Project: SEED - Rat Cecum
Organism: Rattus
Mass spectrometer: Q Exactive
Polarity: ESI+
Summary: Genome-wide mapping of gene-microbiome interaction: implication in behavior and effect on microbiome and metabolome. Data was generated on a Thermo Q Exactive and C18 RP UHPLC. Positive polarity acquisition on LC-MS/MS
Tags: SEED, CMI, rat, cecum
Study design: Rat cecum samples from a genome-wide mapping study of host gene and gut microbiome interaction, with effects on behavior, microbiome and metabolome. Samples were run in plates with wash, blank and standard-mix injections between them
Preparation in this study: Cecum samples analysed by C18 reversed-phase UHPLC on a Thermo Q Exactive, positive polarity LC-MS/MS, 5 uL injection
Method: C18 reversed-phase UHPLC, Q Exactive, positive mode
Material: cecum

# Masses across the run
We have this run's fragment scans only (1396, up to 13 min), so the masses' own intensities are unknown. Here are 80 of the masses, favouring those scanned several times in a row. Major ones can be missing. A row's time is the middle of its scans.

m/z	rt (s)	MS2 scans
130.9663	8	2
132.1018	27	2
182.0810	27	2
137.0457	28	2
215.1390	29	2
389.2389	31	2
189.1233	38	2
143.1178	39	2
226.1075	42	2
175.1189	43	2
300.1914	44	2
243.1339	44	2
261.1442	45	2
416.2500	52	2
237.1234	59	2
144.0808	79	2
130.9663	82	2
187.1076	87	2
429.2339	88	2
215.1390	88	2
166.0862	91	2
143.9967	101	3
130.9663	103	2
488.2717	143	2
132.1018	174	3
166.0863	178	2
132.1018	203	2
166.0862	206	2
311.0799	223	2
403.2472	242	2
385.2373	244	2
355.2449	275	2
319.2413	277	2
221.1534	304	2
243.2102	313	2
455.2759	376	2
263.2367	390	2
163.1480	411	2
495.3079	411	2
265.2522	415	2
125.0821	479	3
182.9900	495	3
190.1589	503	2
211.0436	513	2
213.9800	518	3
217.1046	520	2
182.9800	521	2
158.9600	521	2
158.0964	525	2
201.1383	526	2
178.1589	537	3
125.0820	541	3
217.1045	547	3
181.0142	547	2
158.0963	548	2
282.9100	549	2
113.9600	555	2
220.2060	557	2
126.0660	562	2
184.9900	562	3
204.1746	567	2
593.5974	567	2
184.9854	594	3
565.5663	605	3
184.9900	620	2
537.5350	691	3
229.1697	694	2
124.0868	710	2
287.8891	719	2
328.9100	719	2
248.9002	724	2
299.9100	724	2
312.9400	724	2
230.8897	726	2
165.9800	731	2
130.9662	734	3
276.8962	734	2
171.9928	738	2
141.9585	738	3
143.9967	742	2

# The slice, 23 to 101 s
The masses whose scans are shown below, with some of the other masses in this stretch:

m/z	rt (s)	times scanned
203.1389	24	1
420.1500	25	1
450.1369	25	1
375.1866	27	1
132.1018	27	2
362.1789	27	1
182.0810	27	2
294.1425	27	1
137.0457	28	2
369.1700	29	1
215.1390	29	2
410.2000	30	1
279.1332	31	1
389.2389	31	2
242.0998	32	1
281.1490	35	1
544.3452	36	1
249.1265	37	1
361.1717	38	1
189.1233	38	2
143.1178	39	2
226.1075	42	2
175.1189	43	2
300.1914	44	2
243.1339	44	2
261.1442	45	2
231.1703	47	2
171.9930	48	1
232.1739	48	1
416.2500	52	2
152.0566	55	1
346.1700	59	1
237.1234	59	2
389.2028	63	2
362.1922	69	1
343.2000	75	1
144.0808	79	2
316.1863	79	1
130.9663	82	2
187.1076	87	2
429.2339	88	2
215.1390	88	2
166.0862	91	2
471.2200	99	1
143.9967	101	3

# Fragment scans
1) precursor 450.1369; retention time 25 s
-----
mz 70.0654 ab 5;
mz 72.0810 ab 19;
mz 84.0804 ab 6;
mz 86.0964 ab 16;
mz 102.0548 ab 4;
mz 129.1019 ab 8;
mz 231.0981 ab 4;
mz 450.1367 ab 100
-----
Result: Fragments with one fitting formula: 129.1019 C6H13N2O+, 102.0548 C4H8NO2+, 86.0964 C5H12N+, 84.0804 C5H10N+, 72.0810 C4H10N+, 70.0654 C4H8N+. No confident formula. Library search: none.

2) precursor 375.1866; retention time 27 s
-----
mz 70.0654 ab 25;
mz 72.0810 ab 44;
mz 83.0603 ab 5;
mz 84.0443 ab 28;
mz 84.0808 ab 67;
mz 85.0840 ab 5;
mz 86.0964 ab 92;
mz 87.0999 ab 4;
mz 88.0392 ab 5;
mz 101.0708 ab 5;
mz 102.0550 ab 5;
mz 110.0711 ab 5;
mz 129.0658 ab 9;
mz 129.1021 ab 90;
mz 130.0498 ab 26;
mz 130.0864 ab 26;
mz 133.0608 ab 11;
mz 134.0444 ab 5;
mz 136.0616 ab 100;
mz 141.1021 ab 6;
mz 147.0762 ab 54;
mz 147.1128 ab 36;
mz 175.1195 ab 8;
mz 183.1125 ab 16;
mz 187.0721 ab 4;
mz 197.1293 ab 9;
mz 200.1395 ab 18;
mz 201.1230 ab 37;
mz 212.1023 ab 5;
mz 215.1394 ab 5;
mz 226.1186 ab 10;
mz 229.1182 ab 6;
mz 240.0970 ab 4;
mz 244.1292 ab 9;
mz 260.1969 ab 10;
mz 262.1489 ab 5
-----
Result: The ion is C15H27N4O7+. Estimated probability 0.99.
Annotated peaks:
70.0654 C4H8N+
72.0810 C4H10N+
83.0603 C4H7N2+
84.0443 C4H6NO+
84.0808 C5H10N+
86.0964 C5H12N+
88.0392 C3H6NO2+
101.0708 C4H9N2O+
102.0550 C4H8NO2+
110.0711 C5H8N3+
129.0658 C5H9N2O2+
129.1021 C6H13N2O+
130.0498 C5H8NO3+
130.0864 C6H12NO2+
133.0608 C4H9N2O3+
134.0444 C4H8NO4+
141.1021 C7H13N2O+
147.0762 C5H11N2O3+
147.1128 C6H15N2O2+
175.1195 C6H15N4O2+
183.1125 C9H15N2O2+
187.0721 C7H11N2O4+
197.1293 C10H17N2O2+
200.1395 C9H18N3O2+
201.1230 C9H17N2O3+
212.1023 C9H14N3O3+
215.1394 C10H19N2O3+
226.1186 C10H16N3O3+
229.1182 C10H17N2O4+
240.0970 C10H14N3O4+
244.1292 C10H18N3O4+
260.1969 C12H26N3O3+

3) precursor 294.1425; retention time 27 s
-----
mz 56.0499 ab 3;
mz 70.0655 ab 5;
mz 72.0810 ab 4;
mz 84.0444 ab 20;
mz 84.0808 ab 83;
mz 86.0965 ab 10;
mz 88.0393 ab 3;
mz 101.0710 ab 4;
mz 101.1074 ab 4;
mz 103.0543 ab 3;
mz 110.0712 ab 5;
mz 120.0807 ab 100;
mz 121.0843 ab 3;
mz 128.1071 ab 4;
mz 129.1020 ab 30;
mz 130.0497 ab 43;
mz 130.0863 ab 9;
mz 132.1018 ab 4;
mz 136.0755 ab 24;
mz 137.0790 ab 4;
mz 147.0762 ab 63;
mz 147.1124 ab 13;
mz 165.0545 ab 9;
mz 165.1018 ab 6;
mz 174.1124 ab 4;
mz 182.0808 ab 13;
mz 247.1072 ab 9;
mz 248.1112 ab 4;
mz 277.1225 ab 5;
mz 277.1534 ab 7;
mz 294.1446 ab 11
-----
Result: Tentative composition C12H21N3NaO4+. Another ion of the same compound would help confirm this. Estimated probability 0.51.
Annotated peaks:
70.0655 C4H8N+
72.0810 C4H10N+
84.0444 C4H6NO+
84.0808 C5H10N+
86.0965 C5H12N+
101.0710 C4H9N2O+
101.1074 C5H13N2+
110.0712 C5H8N3+
120.0807 C8H10N+
128.1071 C7H14NO+
129.1020 C6H13N2O+
130.0497 C5H8NO3+
130.0863 C6H12NO2+
132.1018 C6H14NO2+
136.0755 C8H10NO+
147.0762 C5H11N2O3+
147.1124 C6H15N2O2+
165.0545 C9H9O3+
165.1018 C9H13N2O+
174.1124 C8H16NO3+
182.0808 C9H12NO3+
294.1446 precursor

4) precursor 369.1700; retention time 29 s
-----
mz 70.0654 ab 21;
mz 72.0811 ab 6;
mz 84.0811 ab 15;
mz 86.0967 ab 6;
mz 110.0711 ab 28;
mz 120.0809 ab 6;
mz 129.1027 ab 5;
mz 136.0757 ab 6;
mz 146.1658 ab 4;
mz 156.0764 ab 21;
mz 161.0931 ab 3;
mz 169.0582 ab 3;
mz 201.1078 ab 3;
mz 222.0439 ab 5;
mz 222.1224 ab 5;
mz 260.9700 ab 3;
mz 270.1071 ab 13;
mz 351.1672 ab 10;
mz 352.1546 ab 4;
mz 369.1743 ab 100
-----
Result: Fragments with one fitting formula: 156.0764 C6H10N3O2+, 136.0757 C8H10NO+, 129.1027 C6H13N2O+, 120.0809 C8H10N+, 110.0711 C5H8N3+, 86.0967 C5H12N+, 84.0811 C5H10N+, 72.0811 C4H10N+, 70.0654 C4H8N+. No confident formula. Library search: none.

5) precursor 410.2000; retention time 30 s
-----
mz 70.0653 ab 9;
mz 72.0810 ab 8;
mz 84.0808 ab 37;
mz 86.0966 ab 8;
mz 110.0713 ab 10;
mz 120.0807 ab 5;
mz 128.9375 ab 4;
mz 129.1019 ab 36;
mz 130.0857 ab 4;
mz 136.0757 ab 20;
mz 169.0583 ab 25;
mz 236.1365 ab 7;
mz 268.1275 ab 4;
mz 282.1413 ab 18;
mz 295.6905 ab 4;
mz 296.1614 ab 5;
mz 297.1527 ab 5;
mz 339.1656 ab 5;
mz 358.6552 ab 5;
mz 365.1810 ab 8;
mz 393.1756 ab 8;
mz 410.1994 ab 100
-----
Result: Likely formula C16H29N5O6 ([M+Na]+, ion C16H29N5NaO6+). Estimated probability 0.83.
Annotated peaks:
70.0653 C4H8N+
72.0810 C4H10N+
84.0808 C5H10N+
86.0966 C5H12N+
110.0713 C5H8N3+
120.0807 C8H10N+
129.1019 C6H13N2O+
130.0857 C6H12NO2+
136.0757 C8H10NO+
169.0583 C5H10N2NaO3+
236.1365 C10H19N3NaO2+
297.1527 C11H22N4NaO4+
339.1656 C15H23N4O5+
393.1756 C16H26N4NaO6+
410.1994 precursor

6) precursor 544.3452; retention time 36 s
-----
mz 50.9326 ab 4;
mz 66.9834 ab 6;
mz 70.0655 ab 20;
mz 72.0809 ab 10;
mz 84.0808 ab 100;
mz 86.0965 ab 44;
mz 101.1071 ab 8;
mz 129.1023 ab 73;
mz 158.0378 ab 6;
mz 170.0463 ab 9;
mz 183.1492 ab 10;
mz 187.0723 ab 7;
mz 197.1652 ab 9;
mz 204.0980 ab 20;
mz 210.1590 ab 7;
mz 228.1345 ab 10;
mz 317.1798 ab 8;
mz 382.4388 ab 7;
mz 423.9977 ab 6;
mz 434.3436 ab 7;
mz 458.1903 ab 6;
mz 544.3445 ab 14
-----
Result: Fragments with one fitting formula: 129.1023 C6H13N2O+, 101.1071 C5H13N2+, 86.0965 C5H12N+, 84.0808 C5H10N+, 72.0809 C4H10N+, 70.0655 C4H8N+. No confident formula. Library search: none.

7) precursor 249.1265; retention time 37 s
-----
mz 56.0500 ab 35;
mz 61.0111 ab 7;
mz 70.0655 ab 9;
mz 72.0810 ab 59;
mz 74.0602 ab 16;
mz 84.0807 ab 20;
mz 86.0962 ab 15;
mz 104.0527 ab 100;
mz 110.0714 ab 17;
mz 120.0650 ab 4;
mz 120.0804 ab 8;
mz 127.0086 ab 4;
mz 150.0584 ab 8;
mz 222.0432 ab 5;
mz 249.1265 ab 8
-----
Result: Likely formula C10H20N2O3S ([M+H]+, ion C10H21N2O3S+). Estimated probability 0.92. Class: Carboxylic acids and derivatives. A better scan would help confirm this.
Candidates for C10H20N2O3S [M+H]+, with the chance of each:
met-val, CSCCC(N)C(=O)NC(C(=O)O)C(C)C 10%
CSCCC(NC(=O)C(N)C(C)C)C(=O)O 5%
something else 85%
Annotated peaks:
56.0500 C3H6N+
61.0111 C2H5S+
70.0655 C4H8N+
72.0810 C4H10N+
74.0602 C3H8NO+
84.0807 C5H10N+
86.0962 C5H12N+
104.0527 C4H10NS+
120.0650 C4H10NO3+
120.0804 C8H10N+
150.0584 C5H12NO2S+
249.1265 precursor

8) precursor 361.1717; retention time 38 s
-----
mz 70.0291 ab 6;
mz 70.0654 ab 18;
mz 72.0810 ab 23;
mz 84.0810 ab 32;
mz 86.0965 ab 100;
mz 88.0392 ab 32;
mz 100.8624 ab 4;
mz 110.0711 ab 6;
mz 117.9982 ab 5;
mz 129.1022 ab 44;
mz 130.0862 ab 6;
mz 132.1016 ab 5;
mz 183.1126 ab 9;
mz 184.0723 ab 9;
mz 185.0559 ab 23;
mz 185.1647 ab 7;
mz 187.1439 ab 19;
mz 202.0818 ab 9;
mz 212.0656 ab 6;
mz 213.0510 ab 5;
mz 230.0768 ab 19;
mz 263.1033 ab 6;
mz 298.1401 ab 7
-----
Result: Tentative composition C14H25N4O7+. Estimated probability 0.63.
Candidates for C14H24N4O7 [M+H]+, with the chance of each:
Leu-Asp-Asn, CC(C)CC(N)C(=O)NC(CC(=O)O)C(=O)NC(CC(N)=O)C(=O)O 13%
Ile-Asp-Asn, CCC(C)C(N)C(=O)NC(CC(=O)O)C(=O)NC(CC(N)=O)C(=O)O 12%
Asp-Asn-Ile, CCC(C)C(NC(=O)C(CC(N)=O)NC(=O)C(N)CC(=O)O)C(=O)O 8%
something else 67%
Annotated peaks:
70.0291 C3H4NO+
70.0654 C4H8N+
72.0810 C4H10N+
84.0810 C5H10N+
86.0965 C5H12N+
88.0392 C3H6NO2+
110.0711 C5H8N3+
129.1022 C6H13N2O+
130.0862 C6H12NO2+
132.1016 C6H14NO2+
183.1126 C9H15N2O2+
185.0559 C7H9N2O4+
185.1647 C10H21N2O+
187.1439 C9H19N2O2+
202.0818 C7H12N3O4+
212.0656 C8H10N3O4+
213.0510 C8H9N2O5+
230.0768 C8H12N3O5+
263.1033 C13H15N2O4+
298.1401 C13H20N3O5+

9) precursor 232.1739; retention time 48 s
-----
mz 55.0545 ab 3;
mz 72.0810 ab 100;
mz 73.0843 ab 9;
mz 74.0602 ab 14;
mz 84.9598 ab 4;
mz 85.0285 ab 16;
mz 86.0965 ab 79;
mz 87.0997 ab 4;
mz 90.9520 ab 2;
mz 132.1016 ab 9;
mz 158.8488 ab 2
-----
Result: Tentatively H-Ile-Val-OH, CCC(C)C(N)C(=O)NC(C(=O)O)C(C)C or a related isomer (C11H22N2O3, [M+H]+). The selected precursor is its M+1 isotope peak. Estimated probability 0.62.

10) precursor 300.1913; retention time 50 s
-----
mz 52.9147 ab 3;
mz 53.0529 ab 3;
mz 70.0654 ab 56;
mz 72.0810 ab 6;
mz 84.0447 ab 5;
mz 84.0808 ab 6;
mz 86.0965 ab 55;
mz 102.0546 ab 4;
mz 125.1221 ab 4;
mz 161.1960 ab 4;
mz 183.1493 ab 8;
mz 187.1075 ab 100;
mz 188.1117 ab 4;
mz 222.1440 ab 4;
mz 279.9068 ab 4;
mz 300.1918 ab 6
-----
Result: Likely formula C14H25N3O4 ([M+H]+, ion C14H26N3O4+). Estimated probability 0.98.
Candidates for C14H25N3O4 [M+H]+, with the chance of each:
Ile-Pro-Ala, CCC(C)C(N)C(=O)N1CCCC1C(=O)NC(C)C(=O)O 16%
Leu-Pro-Ala, CC(C)CC(N)C(=O)N1CCCC1C(=O)NC(C)C(=O)O 11%
something else 73%
Annotated peaks:
70.0654 C4H8N+
72.0810 C4H10N+
84.0447 C4H6NO+
84.0808 C5H10N+
86.0965 C5H12N+
102.0546 C4H8NO2+
183.1493 C10H19N2O+
187.1075 C8H15N2O3+
222.1440 C8H20N3O4+
300.1918 precursor

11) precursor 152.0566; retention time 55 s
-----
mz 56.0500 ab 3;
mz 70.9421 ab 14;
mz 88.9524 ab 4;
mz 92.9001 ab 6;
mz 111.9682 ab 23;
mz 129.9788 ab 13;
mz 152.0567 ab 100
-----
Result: Reads as inorganic or metal-containing ion. Estimated probability 0.80.

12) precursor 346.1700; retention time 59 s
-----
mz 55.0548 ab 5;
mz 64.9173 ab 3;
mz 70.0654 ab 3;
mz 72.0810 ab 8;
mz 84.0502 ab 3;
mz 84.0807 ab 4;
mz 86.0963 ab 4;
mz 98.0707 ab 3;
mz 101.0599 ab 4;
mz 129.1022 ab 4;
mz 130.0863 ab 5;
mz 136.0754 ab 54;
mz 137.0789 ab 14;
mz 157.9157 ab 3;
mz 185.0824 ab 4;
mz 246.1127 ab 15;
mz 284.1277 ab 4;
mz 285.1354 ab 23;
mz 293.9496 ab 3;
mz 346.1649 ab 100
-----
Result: Fragments with one fitting formula: 136.0754 C8H10NO+, 130.0863 C6H12NO2+, 129.1022 C6H13N2O+, 101.0599 C5H9O2+, 98.0707 C4H8N3+, 86.0963 C5H12N+, 84.0807 C5H10N+, 72.0810 C4H10N+, 70.0654 C4H8N+, 55.0548 C4H7+. No confident formula. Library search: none.

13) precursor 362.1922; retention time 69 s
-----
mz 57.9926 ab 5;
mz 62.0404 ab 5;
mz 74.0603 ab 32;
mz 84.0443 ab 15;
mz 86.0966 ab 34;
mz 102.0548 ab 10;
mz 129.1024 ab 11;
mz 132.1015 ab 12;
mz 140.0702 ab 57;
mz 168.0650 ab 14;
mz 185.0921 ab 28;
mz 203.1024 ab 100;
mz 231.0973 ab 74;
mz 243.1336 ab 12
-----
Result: Likely formula C15H27N3O7 ([M+H]+, ion C15H28N3O7+). Estimated probability 0.96.
Candidates for C15H27N3O7 [M+H]+, with the chance of each:
Thr-Glu-Leu, CC(C)CC(NC(=O)C(CCC(=O)O)NC(=O)C(N)C(C)O)C(=O)O 25%
Thr-Glu-Ile, CCC(C)C(NC(=O)C(CCC(=O)O)NC(=O)C(N)C(C)O)C(=O)O 9%
something else 66%
Annotated peaks:
57.9926 CNO2+
74.0603 C3H8NO+
84.0443 C4H6NO+
86.0966 C5H12N+
102.0548 C4H8NO2+
129.1024 C6H13N2O+
132.1015 C6H14NO2+
140.0702 C7H10NO2+
168.0650 C8H10NO3+
185.0921 C8H13N2O3+
203.1024 C8H15N2O4+
231.0973 C9H15N2O5+
243.1336 C11H19N2O4+

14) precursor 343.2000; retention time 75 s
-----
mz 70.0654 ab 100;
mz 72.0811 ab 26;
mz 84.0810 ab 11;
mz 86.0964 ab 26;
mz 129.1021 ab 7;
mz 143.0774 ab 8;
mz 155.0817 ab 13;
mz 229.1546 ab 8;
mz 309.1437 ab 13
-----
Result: Fragments with one fitting formula: 155.0817 C7H11N2O2+, 129.1021 C6H13N2O+, 86.0964 C5H12N+, 84.0810 C5H10N+, 72.0811 C4H10N+, 70.0654 C4H8N+. Tentative formulas, best first: C20H27N2O3+ 0.30. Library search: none.

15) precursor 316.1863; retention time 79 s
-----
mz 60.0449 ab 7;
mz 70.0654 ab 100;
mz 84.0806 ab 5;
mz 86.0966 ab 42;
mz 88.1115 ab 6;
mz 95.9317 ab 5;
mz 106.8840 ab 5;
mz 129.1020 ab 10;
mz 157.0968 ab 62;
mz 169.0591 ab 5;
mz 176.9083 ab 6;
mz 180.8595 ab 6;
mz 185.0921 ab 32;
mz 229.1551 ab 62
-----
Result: Tentatively Ser-Pro-Ile, CCC(C)C(NC(=O)C1CCCN1C(=O)C(N)CO)C(=O)O or a related isomer (C14H25N3O5, [M+H]+). Estimated probability 0.55.
Annotated peaks:
60.0449 C2H6NO+
70.0654 C4H8N+
84.0806 C5H10N+
86.0966 C5H12N+
88.1115 C5H14N+
129.1020 C6H13N2O+
157.0968 C7H13N2O2+
185.0921 C8H13N2O3+
229.1551 C11H21N2O3+

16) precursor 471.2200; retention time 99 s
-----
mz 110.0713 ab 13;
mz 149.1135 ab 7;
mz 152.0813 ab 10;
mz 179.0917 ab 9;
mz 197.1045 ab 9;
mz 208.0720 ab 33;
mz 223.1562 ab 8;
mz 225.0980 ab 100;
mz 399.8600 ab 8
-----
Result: Fragments with one fitting formula: 152.0813 C7H10N3O+, 110.0713 C5H8N3+. No confident formula. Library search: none.

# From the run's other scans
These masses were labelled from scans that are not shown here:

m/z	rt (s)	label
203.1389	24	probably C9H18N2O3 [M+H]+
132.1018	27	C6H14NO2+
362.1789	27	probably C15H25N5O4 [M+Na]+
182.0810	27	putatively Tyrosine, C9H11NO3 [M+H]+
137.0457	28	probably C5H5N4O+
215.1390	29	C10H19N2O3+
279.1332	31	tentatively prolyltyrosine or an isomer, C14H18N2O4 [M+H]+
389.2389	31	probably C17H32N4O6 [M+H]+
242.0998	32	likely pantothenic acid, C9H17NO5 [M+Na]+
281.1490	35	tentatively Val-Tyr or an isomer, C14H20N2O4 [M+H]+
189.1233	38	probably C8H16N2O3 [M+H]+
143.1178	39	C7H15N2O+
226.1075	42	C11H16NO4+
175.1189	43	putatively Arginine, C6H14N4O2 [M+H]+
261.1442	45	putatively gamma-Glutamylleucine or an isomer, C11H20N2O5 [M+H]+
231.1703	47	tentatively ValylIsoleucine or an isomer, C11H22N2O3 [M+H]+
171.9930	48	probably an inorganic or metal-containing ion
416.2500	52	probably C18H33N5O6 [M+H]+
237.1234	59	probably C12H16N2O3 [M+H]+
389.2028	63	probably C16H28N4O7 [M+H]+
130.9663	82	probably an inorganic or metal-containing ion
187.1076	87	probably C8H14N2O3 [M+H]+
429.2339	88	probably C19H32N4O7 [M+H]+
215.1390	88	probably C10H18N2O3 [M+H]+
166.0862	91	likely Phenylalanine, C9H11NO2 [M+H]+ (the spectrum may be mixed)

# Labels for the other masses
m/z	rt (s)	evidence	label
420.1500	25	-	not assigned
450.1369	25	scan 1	not assigned
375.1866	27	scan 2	C15H27N4O7+
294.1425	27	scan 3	tentatively C12H21N3NaO4+
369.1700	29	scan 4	not assigned
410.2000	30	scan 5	probably C16H29N5O6 [M+Na]+
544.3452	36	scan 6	not assigned
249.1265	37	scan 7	probably C10H20N2O3S [M+H]+
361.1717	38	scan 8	tentatively C14H25N4O7+
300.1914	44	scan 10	probably C14H25N3O4 [M+H]+
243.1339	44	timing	probably [M+H-H2O]+ of the molecule that gives 261.1442 (putatively gamma-Glutamylleucine or an isomer)
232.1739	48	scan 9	perhaps an isotope peak of C11H23N2O3+
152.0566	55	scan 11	probably an inorganic or metal-containing ion
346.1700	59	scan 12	not assigned
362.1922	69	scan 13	probably C15H27N3O7 [M+H]+
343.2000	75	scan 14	not assigned
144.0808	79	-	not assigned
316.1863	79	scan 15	tentatively Ser-Pro-Ile or an isomer, C14H25N3O5 [M+H]+
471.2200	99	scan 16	not assigned
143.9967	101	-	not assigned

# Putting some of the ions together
- At 45 s, 2 masses probably come from one molecule, putatively gamma-Glutamylleucine or an isomer (C11H20N2O5): 261.1442 [M+H]+ and 243.1339 [M+H-H2O]+.